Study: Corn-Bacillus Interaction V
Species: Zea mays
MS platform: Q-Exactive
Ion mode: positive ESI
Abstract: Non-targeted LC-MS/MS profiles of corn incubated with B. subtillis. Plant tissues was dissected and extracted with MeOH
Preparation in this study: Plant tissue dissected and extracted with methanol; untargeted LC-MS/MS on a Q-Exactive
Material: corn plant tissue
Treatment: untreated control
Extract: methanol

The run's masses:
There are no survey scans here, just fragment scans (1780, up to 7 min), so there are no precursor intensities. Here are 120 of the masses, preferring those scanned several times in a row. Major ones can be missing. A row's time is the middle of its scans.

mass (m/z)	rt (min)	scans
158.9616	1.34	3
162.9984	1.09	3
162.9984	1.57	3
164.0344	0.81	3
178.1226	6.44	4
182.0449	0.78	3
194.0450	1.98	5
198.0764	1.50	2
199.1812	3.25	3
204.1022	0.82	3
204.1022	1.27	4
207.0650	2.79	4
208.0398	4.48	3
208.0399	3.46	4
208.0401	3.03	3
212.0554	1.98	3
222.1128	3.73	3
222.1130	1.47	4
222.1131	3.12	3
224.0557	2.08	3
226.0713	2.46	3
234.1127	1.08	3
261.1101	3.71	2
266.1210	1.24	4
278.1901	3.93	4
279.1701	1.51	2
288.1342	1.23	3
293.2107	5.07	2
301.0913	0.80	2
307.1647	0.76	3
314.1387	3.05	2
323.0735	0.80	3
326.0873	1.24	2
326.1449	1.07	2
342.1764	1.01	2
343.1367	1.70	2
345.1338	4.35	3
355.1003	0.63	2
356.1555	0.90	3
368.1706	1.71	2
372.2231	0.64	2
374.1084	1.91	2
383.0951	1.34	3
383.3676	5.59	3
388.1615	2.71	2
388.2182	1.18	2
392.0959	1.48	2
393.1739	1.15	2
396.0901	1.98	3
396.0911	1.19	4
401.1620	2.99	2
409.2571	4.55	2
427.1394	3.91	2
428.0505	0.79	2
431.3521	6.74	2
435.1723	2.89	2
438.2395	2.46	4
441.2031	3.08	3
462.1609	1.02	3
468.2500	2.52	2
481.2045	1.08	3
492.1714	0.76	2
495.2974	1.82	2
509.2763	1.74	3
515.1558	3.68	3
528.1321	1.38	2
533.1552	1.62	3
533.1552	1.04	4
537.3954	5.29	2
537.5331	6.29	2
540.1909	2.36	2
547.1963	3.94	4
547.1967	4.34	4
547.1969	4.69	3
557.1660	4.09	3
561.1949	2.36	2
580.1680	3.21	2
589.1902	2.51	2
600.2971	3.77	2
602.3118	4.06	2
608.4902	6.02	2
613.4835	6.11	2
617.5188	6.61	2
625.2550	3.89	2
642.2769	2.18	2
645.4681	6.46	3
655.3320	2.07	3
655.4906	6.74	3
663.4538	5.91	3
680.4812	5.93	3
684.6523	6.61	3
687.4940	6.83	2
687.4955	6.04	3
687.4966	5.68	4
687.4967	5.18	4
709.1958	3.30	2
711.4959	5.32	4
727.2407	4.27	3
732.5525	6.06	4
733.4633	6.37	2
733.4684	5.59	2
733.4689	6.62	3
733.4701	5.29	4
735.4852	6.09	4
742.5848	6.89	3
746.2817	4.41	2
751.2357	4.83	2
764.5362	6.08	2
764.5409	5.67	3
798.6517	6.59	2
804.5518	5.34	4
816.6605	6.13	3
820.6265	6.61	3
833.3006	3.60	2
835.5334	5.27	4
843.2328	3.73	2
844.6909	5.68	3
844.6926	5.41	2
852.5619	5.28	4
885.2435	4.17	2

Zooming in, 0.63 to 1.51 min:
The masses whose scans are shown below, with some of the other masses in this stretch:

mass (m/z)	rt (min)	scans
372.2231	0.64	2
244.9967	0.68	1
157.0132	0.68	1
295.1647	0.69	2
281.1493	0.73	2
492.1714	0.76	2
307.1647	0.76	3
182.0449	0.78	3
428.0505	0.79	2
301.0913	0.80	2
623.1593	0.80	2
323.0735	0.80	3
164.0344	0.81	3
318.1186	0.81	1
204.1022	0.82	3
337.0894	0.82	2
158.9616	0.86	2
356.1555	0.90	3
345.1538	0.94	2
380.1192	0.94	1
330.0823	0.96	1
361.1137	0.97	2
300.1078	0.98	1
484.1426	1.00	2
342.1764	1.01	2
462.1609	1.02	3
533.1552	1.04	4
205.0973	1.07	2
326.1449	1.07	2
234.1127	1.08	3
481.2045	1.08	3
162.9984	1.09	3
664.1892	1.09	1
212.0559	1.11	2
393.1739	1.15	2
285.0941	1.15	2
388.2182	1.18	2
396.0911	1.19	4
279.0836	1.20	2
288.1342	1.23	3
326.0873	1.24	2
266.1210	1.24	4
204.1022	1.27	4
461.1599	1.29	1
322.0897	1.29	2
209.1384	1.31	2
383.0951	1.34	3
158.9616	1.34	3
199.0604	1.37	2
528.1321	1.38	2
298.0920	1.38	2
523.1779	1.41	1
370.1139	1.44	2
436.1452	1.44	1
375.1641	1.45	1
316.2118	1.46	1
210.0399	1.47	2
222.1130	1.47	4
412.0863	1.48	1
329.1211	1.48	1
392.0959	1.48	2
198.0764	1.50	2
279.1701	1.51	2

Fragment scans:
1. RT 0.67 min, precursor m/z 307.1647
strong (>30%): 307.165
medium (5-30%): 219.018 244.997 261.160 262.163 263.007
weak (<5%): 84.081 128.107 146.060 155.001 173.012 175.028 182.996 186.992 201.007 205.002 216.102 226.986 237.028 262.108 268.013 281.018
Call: Probably not a sample metabolite as such: calcium adduct ion, CaC10H27N4O4+. (p = 0.60)

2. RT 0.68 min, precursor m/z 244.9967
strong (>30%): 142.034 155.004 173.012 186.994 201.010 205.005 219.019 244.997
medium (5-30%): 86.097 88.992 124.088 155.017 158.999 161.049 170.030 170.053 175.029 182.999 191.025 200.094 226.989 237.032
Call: Likely metal adduct ion. (p = 0.51)

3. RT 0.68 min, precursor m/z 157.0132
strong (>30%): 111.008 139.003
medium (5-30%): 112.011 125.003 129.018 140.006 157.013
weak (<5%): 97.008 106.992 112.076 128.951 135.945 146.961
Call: The ion is C6H5O5+. This scan alone may not settle the call. (p = 0.98).
Peaks:
  157.013 C6H5O5+ precursor
  129.018 C5H5O4+ (CO lost)
  111.008 C5H3O3+ (CH2O2 lost)

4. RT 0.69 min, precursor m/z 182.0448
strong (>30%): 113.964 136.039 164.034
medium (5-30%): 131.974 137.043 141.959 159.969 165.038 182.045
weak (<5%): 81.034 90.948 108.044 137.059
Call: [M+H]+ of C8H7NO4; probably DIBOA, O=C1C(O)Oc2ccccc2N1O or a near isomer. (p = 0.76).
Chance of each structure for C8H7NO4 [M+H]+:
  DIBOA, O=C1C(O)Oc2ccccc2N1O: 0.47
  O=C1Nc2ccc(O)cc2OC1O: 0.04
  other: 0.49
Peaks:
  182.045 C8H8NO4+ precursor
  164.034 C8H6NO3+ (H2O lost)
  136.039 C7H6NO2+ (CH2O2 lost)

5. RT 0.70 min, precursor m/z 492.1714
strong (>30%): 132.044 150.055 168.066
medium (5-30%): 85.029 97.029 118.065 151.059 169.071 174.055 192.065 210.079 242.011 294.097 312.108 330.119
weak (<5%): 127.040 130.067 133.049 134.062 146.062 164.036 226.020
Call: C20H30NO13+; most likely C20H29NO13 as [M+H]+. No structure assigned. (p = 0.95).
Peaks:
  330.119 C14H20NO8+ (C6H10O5 lost)
  312.108 C14H18NO7+ (C6H12O6 lost)
  294.097 C14H16NO6+ (C6H14O7 lost)
  192.065 C10H10NO3+
  174.055 C10H8NO2+
  168.066 C8H10NO3+
  150.055 C8H8NO2+
  132.044 C8H6NO+
  118.065 C8H8N+
  97.029 C5H5O2+
  85.029 C4H5O2+

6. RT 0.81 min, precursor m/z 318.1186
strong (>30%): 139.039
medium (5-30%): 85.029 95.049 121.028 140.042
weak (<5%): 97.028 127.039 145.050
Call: The ion is C13H20NO8+. (p = 1.00). Class: Organooxygen compounds.
Peaks:
  139.039 C7H7O3+ (C6H13NO5 lost)
  121.028 C7H5O2+ (C6H15NO6 lost)
  95.049 C6H7O+
  85.029 C4H5O2+

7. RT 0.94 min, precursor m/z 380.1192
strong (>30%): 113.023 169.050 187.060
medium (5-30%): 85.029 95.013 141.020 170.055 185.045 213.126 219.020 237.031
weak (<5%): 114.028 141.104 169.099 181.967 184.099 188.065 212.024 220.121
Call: C14H22NO11+; most likely C14H18O11 as [M+NH4]+. No structure assigned. (p = 0.98). Class: Organooxygen compounds.
Chance of each structure for C14H18O11 [M+NH4]+:
  O=C(OCC(CO)OC1OC(C(=O)O)C(O)C(O)C1O)c1ccco1 (in silico): 0.09
  O=C(OCC(O)COC1OC(C(=O)O)C(O)C(O)C1O)c1ccco1 (in silico): 0.05
  other: 0.86
Peaks:
  187.060 C8H11O5+ (C6H11NO6 lost)
  185.045 C8H9O5+ (C6H13NO6 lost)
  169.050 C8H9O4+
  113.023 C5H5O3+
  95.013 C5H3O2+
  85.029 C4H5O2+

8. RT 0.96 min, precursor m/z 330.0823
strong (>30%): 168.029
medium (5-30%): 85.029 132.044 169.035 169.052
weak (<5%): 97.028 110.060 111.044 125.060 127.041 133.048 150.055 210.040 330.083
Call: Ion formula probably C13H16NO9+. (p = 0.65).
Peaks:
  330.083 C13H16NO9+ precursor
  169.052 C11H7NO+•
  168.029 C7H6NO4+ (C6H10O5 lost)
  132.044 C8H6NO+ (C5H10O8 lost)
  125.060 C7H9O2+
  97.028 C5H5O2+
  85.029 C4H5O2+

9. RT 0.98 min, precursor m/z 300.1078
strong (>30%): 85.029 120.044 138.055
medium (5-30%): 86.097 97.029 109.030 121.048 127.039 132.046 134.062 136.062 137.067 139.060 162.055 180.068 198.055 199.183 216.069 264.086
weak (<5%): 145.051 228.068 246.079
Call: C13H18NO7+; most likely C13H17NO7 as [M+H]+. No structure assigned. (p = 0.98).
Chance of each structure for C13H17NO7 [M+H]+:
  O=C(O)c1ccccc1NC1OC(CO)C(O)C(O)C1O: 0.36
  anthraniloyl-O-glucose, Nc1ccccc1C(=O)OC1OC(CO)C(O)C(O)C1O: 0.05
  other: 0.59
Peaks:
  264.086 C13H14NO5+ (2 H2O lost)
  198.055 C12H8NO2+
  162.055 C9H8NO2+ (C4H10O5 lost)
  138.055 C7H8NO2+ (C6H10O5 lost)
  127.039 C6H7O3+ (C7H11NO4 lost)
  120.044 C7H6NO+ (C6H12O6 lost)
  97.029 C5H5O2+
  86.097 C5H12N+
  85.029 C4H5O2+

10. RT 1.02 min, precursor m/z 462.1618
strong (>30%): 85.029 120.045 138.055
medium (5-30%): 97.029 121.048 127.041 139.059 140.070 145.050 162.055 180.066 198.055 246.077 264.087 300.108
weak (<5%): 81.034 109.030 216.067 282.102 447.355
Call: C19H28NO12+; most likely C19H27NO12 as [M+H]+. No structure assigned. (p = 0.99). Class: Benzene and substituted derivatives.
Peaks:
  300.108 C13H18NO7+ (C6H10O5 lost)
  264.087 C13H14NO5+ (C6H14O7 lost)
  246.077 C13H12NO4+
  198.055 C12H8NO2+
  180.066 C9H10NO3+
  162.055 C9H8NO2+
  145.050 C6H9O4+
  140.070 C7H10NO2+
  138.055 C7H8NO2+
  120.045 C7H6NO+
  97.029 C5H5O2+
  85.029 C4H5O2+

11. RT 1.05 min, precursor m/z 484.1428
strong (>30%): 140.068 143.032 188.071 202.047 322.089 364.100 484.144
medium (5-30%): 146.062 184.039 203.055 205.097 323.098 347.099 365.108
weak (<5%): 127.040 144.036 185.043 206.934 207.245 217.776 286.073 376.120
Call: Elutes with scan 10, and together they fit one molecule, C19H27NO12, as [M+H]+ there and [M+Na]+ here. So this ion is probably C19H27NNaO12+.
Peaks:
  484.144 C19H27NNaO12+ precursor
  365.108 C14H21O11+ (C5H6NNaO lost)
  364.100 C15H19NNaO8+ (C4H8O4 lost)
  323.098 C12H19O10+ (C7H8NNaO2 lost)
  322.089 C13H17NNaO7+ (C6H10O5 lost)
  203.055 C8H11O6+
  202.047 C9H9NNaO3+
  188.071 C11H10NO2+
  184.039 C11H6NO2+
  143.032 C4H8NaO4+
  140.068 C5H11NNaO2+

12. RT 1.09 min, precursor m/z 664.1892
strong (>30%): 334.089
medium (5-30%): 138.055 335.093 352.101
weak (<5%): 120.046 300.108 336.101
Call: Low-mass fragments fit 138.055 C7H8NO2+. Tentative formulas, best first: C30H34NO16+, score 0.27.

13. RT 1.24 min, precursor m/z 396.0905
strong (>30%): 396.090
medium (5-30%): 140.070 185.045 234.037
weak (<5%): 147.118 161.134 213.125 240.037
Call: Ion formula probably C15H19NNaO10+. This scan alone may not settle the call. (p = 0.84).
Chance of each structure for C15H19NO10 [M+Na]+:
  DIMBOA + O-Hex, COc1ccc2c(c1)OC(OC1OC(CO)C(O)C(O)C1O)C(=O)N2O: 0.19
  other: 0.81
Peaks:
  396.090 C15H19NNaO10+ precursor
  234.037 C9H9NNaO5+ (C6H10O5 lost)
  185.045 C8H9O5+
  147.118 C11H15+
  140.070 C7H10NO2+

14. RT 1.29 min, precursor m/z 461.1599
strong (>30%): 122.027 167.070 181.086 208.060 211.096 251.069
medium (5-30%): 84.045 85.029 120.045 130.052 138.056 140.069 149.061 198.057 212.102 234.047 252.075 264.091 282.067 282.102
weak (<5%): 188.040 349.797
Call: C19H29N2O9S+; most likely C19H28N2O9S as [M+H]+. No structure assigned. (p = 0.97). Class: Carboxylic acids and derivatives.
Chance of each structure for C19H28N2O9S [M+H]+:
  COc1cc(C(CCO)SCC(NC(=O)CCC(N)C(=O)O)C(=O)O)cc(OC)c1O (in silico): 0.16
  other: 0.84
Peaks:
  282.102 C10H20NO6S+ (C9H9NO3 lost)
  264.091 C10H18NO5S+ (C9H11NO4 lost)
  211.096 C11H15O4+
  208.060 C10H10NO4+
  188.040 C3H10NO8+
  181.086 C10H13O3+
  167.070 C9H11O3+
  138.056 C7H8NO2+
  122.027 C3H8NO2S+
  120.045 C7H6NO+
  85.029 C4H5O2+
  84.045 C4H6NO+

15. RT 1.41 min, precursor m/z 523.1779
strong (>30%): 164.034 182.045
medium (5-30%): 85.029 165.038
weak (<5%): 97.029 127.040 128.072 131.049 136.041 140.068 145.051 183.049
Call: DIBOA + O-Hex-Hex, O=C1C(OC2OC(CO)C(OC3OC(CO)C(O)C(O)C3O)C(O)C2O)Oc2ccccc2N1O or a close isomer (C20H27NO14, [M+NH4]+). (p = 0.90). Class: Benzoxazines.
Chance of each structure for C20H27NO14 [M+NH4]+:
  DIBOA + O-Hex-Hex, O=C1C(OC2OC(CO)C(OC3OC(CO)C(O)C(O)C3O)C(O)C2O)Oc2ccccc2N1O: 0.37
  O=C1C(OC2OC(COC3OC(CO)C(O)C(O)C3O)C(O)C(O)C2O)Oc2ccccc2N1O (in silico): 0.03
  other: 0.60
Peaks:
  182.045 C8H8NO4+
  164.034 C8H6NO3+
  85.029 C4H5O2+

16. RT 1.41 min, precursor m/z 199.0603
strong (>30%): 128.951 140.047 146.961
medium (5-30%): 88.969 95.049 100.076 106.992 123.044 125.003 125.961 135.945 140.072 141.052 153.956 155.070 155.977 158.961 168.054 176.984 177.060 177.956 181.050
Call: Tentatively Syringic acid, COc1cc(C(=O)O)cc(OC)c1O or a related isomer (C9H10O5, [M+H]+). (p = 0.54). Class: Benzene and substituted derivatives.
Chance of each structure for C9H10O5 [M+H]+:
  Syringic acid, COc1cc(C(=O)O)cc(OC)c1O: 0.42
  3-Hydroxy-4,5-dimethoxybenzoic acid, COc1cc(C(=O)O)cc(O)c1OC: 0.18
  other: 0.40
Peaks:
  181.050 C9H9O4+ (H2O lost)
  155.070 C8H11O3+ (CO2 lost)
  140.047 C7H8O3+•
  123.044 C7H7O2+ (C2H4O3 lost)
  95.049 C6H7O+ (C3H4O4 lost)

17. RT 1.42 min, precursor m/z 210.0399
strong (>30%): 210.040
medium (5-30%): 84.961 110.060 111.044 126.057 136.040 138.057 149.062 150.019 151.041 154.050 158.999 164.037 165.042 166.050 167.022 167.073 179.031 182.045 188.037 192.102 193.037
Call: The ion is C9H8NO5+. This scan alone may not settle the call.

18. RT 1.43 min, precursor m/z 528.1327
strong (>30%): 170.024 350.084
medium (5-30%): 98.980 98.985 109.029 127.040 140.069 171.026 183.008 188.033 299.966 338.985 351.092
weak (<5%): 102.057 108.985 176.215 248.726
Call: Elutes with scan 15, and the two masses fit one molecule, C20H27NO14, as [M+NH4]+ there and [M+Na]+ here. [M+Na]+ of C20H27NO14; probably DIBOA + O-Hex-Hex, O=C1C(OC2OC(CO)C(OC3OC(CO)C(O)C(O)C3O)C(O)C2O)Oc2ccccc2N1O or a near isomer. (p = 0.84). Class: Benzoxazines. Another ion of the same compound would help confirm this.
Peaks:
  351.092 C13H19O11+ (C7H8NNaO3 lost)
  350.084 C14H17NNaO8+ (C6H10O6 lost)
  338.985 C9H7O14+ (C11H20NNa lost)
  127.040 C6H7O3+
  109.029 C6H5O2+

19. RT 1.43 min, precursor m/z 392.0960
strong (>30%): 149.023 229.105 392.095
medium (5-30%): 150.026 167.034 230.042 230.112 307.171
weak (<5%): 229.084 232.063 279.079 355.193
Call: C16H19NNaO9+; most likely C16H19NO9 as [M+Na]+. No structure assigned. Another ion of the same compound would help confirm this. (p = 0.93).
Peaks:
  392.095 C16H19NNaO9+ precursor
  230.042 C10H9NNaO4+ (C6H10O5 lost)
  229.084 C12H14NaO3+ (C4H5NO6 lost)
  167.034 C8H7O4+
  149.023 C8H5O3+

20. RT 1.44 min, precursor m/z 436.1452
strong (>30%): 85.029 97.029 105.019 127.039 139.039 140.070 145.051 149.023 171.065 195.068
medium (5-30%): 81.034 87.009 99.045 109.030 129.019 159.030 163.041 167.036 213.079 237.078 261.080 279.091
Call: The ion is C17H26NO12+. (p = 0.99). Class: Organooxygen compounds.
Peaks:
  237.078 C15H11NO2+•
  213.079 C13H11NO2+•
  195.068 C13H9NO+•
  171.065 C8H11O4+
  149.023 C8H5O3+
  139.039 C7H7O3+
  129.019 C5H5O4+
  127.039 C6H7O3+
  97.029 C5H5O2+
  87.009 C3H3O3+
  85.029 C4H5O2+
  81.034 C5H5O+

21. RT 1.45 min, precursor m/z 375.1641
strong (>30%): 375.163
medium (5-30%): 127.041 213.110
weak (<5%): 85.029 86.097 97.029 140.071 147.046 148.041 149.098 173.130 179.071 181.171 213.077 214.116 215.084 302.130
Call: Low-mass fragments fit 140.071 C7H10NO2+, 97.029 C5H5O2+, 85.029 C4H5O2+.

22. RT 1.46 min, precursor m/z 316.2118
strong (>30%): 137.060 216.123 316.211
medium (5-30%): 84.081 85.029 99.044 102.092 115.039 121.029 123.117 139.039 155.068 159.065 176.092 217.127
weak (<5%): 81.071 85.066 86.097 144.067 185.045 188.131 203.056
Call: [M+H]+ of C16H29NO5; best candidate, uncertain: COC(=O)CCC(=O)OCCN1C(C)(C)CC(O)CC1(C)C. (p = 0.61).
Chance of each structure for C16H29NO5 [M+H]+:
  COC(=O)CCC(=O)OCCN1C(C)(C)CC(O)CC1(C)C: 0.61
  C=C(CC(=O)OC)OOCCN1C(C)(C)CC(O)CC1(C)C: 0.06
  COC(=O)CCC(=O)OCCN1C(C)(C)CCC(O)C1(C)C: 0.03
  other: 0.30
Peaks:
  316.211 C16H30NO5+ precursor
  216.123 C10H18NO4+ (C6H12O lost)
  176.092 C7H14NO4+ (C9H16O lost)
  159.065 C7H11O4+ (C9H19NO lost)
  139.039 C7H7O3+
  137.060 C8H9O2+
  123.117 C9H15+ (C7H15NO5 lost)
  121.029 C7H5O2+
  115.039 C5H7O3+
  102.092 C5H12NO+
  99.044 C5H7O2+
  85.066 C5H9O+
  85.029 C4H5O2+
  84.081 C5H10N+

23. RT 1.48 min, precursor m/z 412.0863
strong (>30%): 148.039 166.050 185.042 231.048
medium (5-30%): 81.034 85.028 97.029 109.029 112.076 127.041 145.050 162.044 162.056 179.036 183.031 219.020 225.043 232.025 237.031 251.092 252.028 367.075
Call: Low-mass fragments fit 112.076 C6H10NO+, 109.029 C6H5O2+, 85.028 C4H5O2+.

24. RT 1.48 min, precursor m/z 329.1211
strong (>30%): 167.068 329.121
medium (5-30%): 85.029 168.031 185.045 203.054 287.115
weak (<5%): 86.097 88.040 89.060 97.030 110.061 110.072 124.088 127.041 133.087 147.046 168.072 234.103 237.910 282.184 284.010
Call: Ion formula probably C13H22NaO8+. This scan alone may not settle the call. (p = 0.72).
Peaks:
  329.121 C13H22NaO8+ precursor
  203.054 C6H12NaO6+ (C7H10O2 lost)
  185.045 C8H9O5+
  167.068 C7H12NaO3+ (C6H10O5 lost)
  85.029 C4H5O2+

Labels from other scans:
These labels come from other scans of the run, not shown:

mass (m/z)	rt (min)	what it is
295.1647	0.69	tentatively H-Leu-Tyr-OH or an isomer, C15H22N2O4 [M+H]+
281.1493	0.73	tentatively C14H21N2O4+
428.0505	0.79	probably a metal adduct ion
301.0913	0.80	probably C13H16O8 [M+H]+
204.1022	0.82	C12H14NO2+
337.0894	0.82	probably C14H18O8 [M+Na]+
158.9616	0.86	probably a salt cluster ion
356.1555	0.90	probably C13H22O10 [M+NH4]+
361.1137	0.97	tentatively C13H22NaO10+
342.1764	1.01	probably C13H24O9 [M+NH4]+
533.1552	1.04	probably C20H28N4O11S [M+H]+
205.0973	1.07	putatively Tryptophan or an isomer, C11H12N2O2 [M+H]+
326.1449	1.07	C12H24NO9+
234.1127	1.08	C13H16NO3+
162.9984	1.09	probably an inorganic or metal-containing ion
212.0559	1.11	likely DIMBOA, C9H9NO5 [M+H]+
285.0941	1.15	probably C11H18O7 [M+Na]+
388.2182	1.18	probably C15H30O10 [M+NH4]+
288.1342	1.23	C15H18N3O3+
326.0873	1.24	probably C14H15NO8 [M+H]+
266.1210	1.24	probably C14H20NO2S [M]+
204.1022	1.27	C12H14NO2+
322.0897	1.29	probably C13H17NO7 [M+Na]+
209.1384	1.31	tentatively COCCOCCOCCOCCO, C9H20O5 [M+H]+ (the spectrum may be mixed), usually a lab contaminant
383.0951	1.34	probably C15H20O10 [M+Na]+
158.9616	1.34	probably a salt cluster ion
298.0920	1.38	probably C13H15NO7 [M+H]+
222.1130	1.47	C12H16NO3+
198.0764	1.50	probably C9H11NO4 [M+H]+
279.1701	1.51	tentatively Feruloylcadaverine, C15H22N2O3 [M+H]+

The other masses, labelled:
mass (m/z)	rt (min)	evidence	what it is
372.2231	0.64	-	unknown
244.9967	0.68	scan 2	probably a metal adduct ion
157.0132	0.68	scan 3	probably C6H5O5+
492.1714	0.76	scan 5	probably C20H29NO13 [M+H]+
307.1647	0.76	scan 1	probably a calcium adduct ion
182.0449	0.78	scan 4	likely DIBOA or an isomer, C8H7NO4 [M+H]+
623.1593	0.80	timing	probably [2M+Na]+ of the molecule that gives 301.0913 (C13H16O8)
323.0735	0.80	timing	probably [M+Na]+ of the molecule that gives 301.0913 (C13H16O8)
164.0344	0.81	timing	probably [M+H-H2O]+ of the molecule that gives 182.0449 (likely DIBOA or an isomer)
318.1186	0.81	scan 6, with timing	probably [M+NH4]+ of the molecule that gives 301.0913 (C13H16O8)
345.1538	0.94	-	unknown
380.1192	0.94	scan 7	probably C14H18O11 [M+NH4]+
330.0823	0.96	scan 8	tentatively C13H16NO9+
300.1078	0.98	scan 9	probably C13H17NO7 [M+H]+
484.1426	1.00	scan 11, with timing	probably [M+Na]+ of the molecule that gives 462.1609 (C19H27NO12)
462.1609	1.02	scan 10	probably C19H27NO12 [M+H]+
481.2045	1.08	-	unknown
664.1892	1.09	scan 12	unknown
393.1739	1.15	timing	probably [M+Na]+ of the molecule that gives 388.2182 (C15H30O10)
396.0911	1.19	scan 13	tentatively C15H19NNaO10+
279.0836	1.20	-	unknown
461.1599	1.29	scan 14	probably C19H28N2O9S [M+H]+
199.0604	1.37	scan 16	tentatively Syringic acid or an isomer, C9H10O5 [M+H]+
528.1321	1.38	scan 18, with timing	probably [M+Na]+ of the molecule that gives 523.1779 (DIBOA + O-Hex-Hex or an isomer)
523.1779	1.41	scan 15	DIBOA + O-Hex-Hex or an isomer, C20H27NO14 [M+NH4]+
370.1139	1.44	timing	probably [M+H]+ of the molecule that gives 392.0959 (C16H19NO9)
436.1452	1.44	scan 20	C17H26NO12+
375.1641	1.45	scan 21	unknown
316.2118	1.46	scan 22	tentatively COC(=O)CCC(=O)OCCN1C(C)(C)CC(O)CC1(C)C, C16H29NO5 [M+H]+, usually a lab contaminant
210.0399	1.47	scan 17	probably C9H8NO5+
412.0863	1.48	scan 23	unknown
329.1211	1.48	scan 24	tentatively C13H22NaO8+
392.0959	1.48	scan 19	probably C16H19NO9 [M+Na]+

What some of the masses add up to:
- At 0.78 min, 2 masses probably come from one molecule, likely DIBOA or an isomer (C8H7NO4): 182.0449 [M+H]+ and 164.0344 [M+H-H2O]+.
- At 0.80 min, 4 masses probably come from one molecule, C13H16O8: 301.0913 [M+H]+, 323.0735 [M+Na]+, 318.1186 [M+NH4]+ and 623.1593 [2M+Na]+.
- At 1.02 min, 2 masses probably come from one molecule, C19H27NO12: 462.1609 [M+H]+ and 484.1426 [M+Na]+.
- At 1.18 min, 2 masses probably come from one molecule, C15H30O10: 388.2182 [M+NH4]+ and 393.1739 [M+Na]+.
- At 1.41 min, 2 masses probably come from one molecule, DIBOA + O-Hex-Hex or an isomer (C20H27NO14): 523.1779 [M+NH4]+ and 528.1321 [M+Na]+.
- At 1.48 min, 2 masses probably come from one molecule, C16H19NO9: 392.0959 [M+Na]+ and 370.1139 [M+H]+.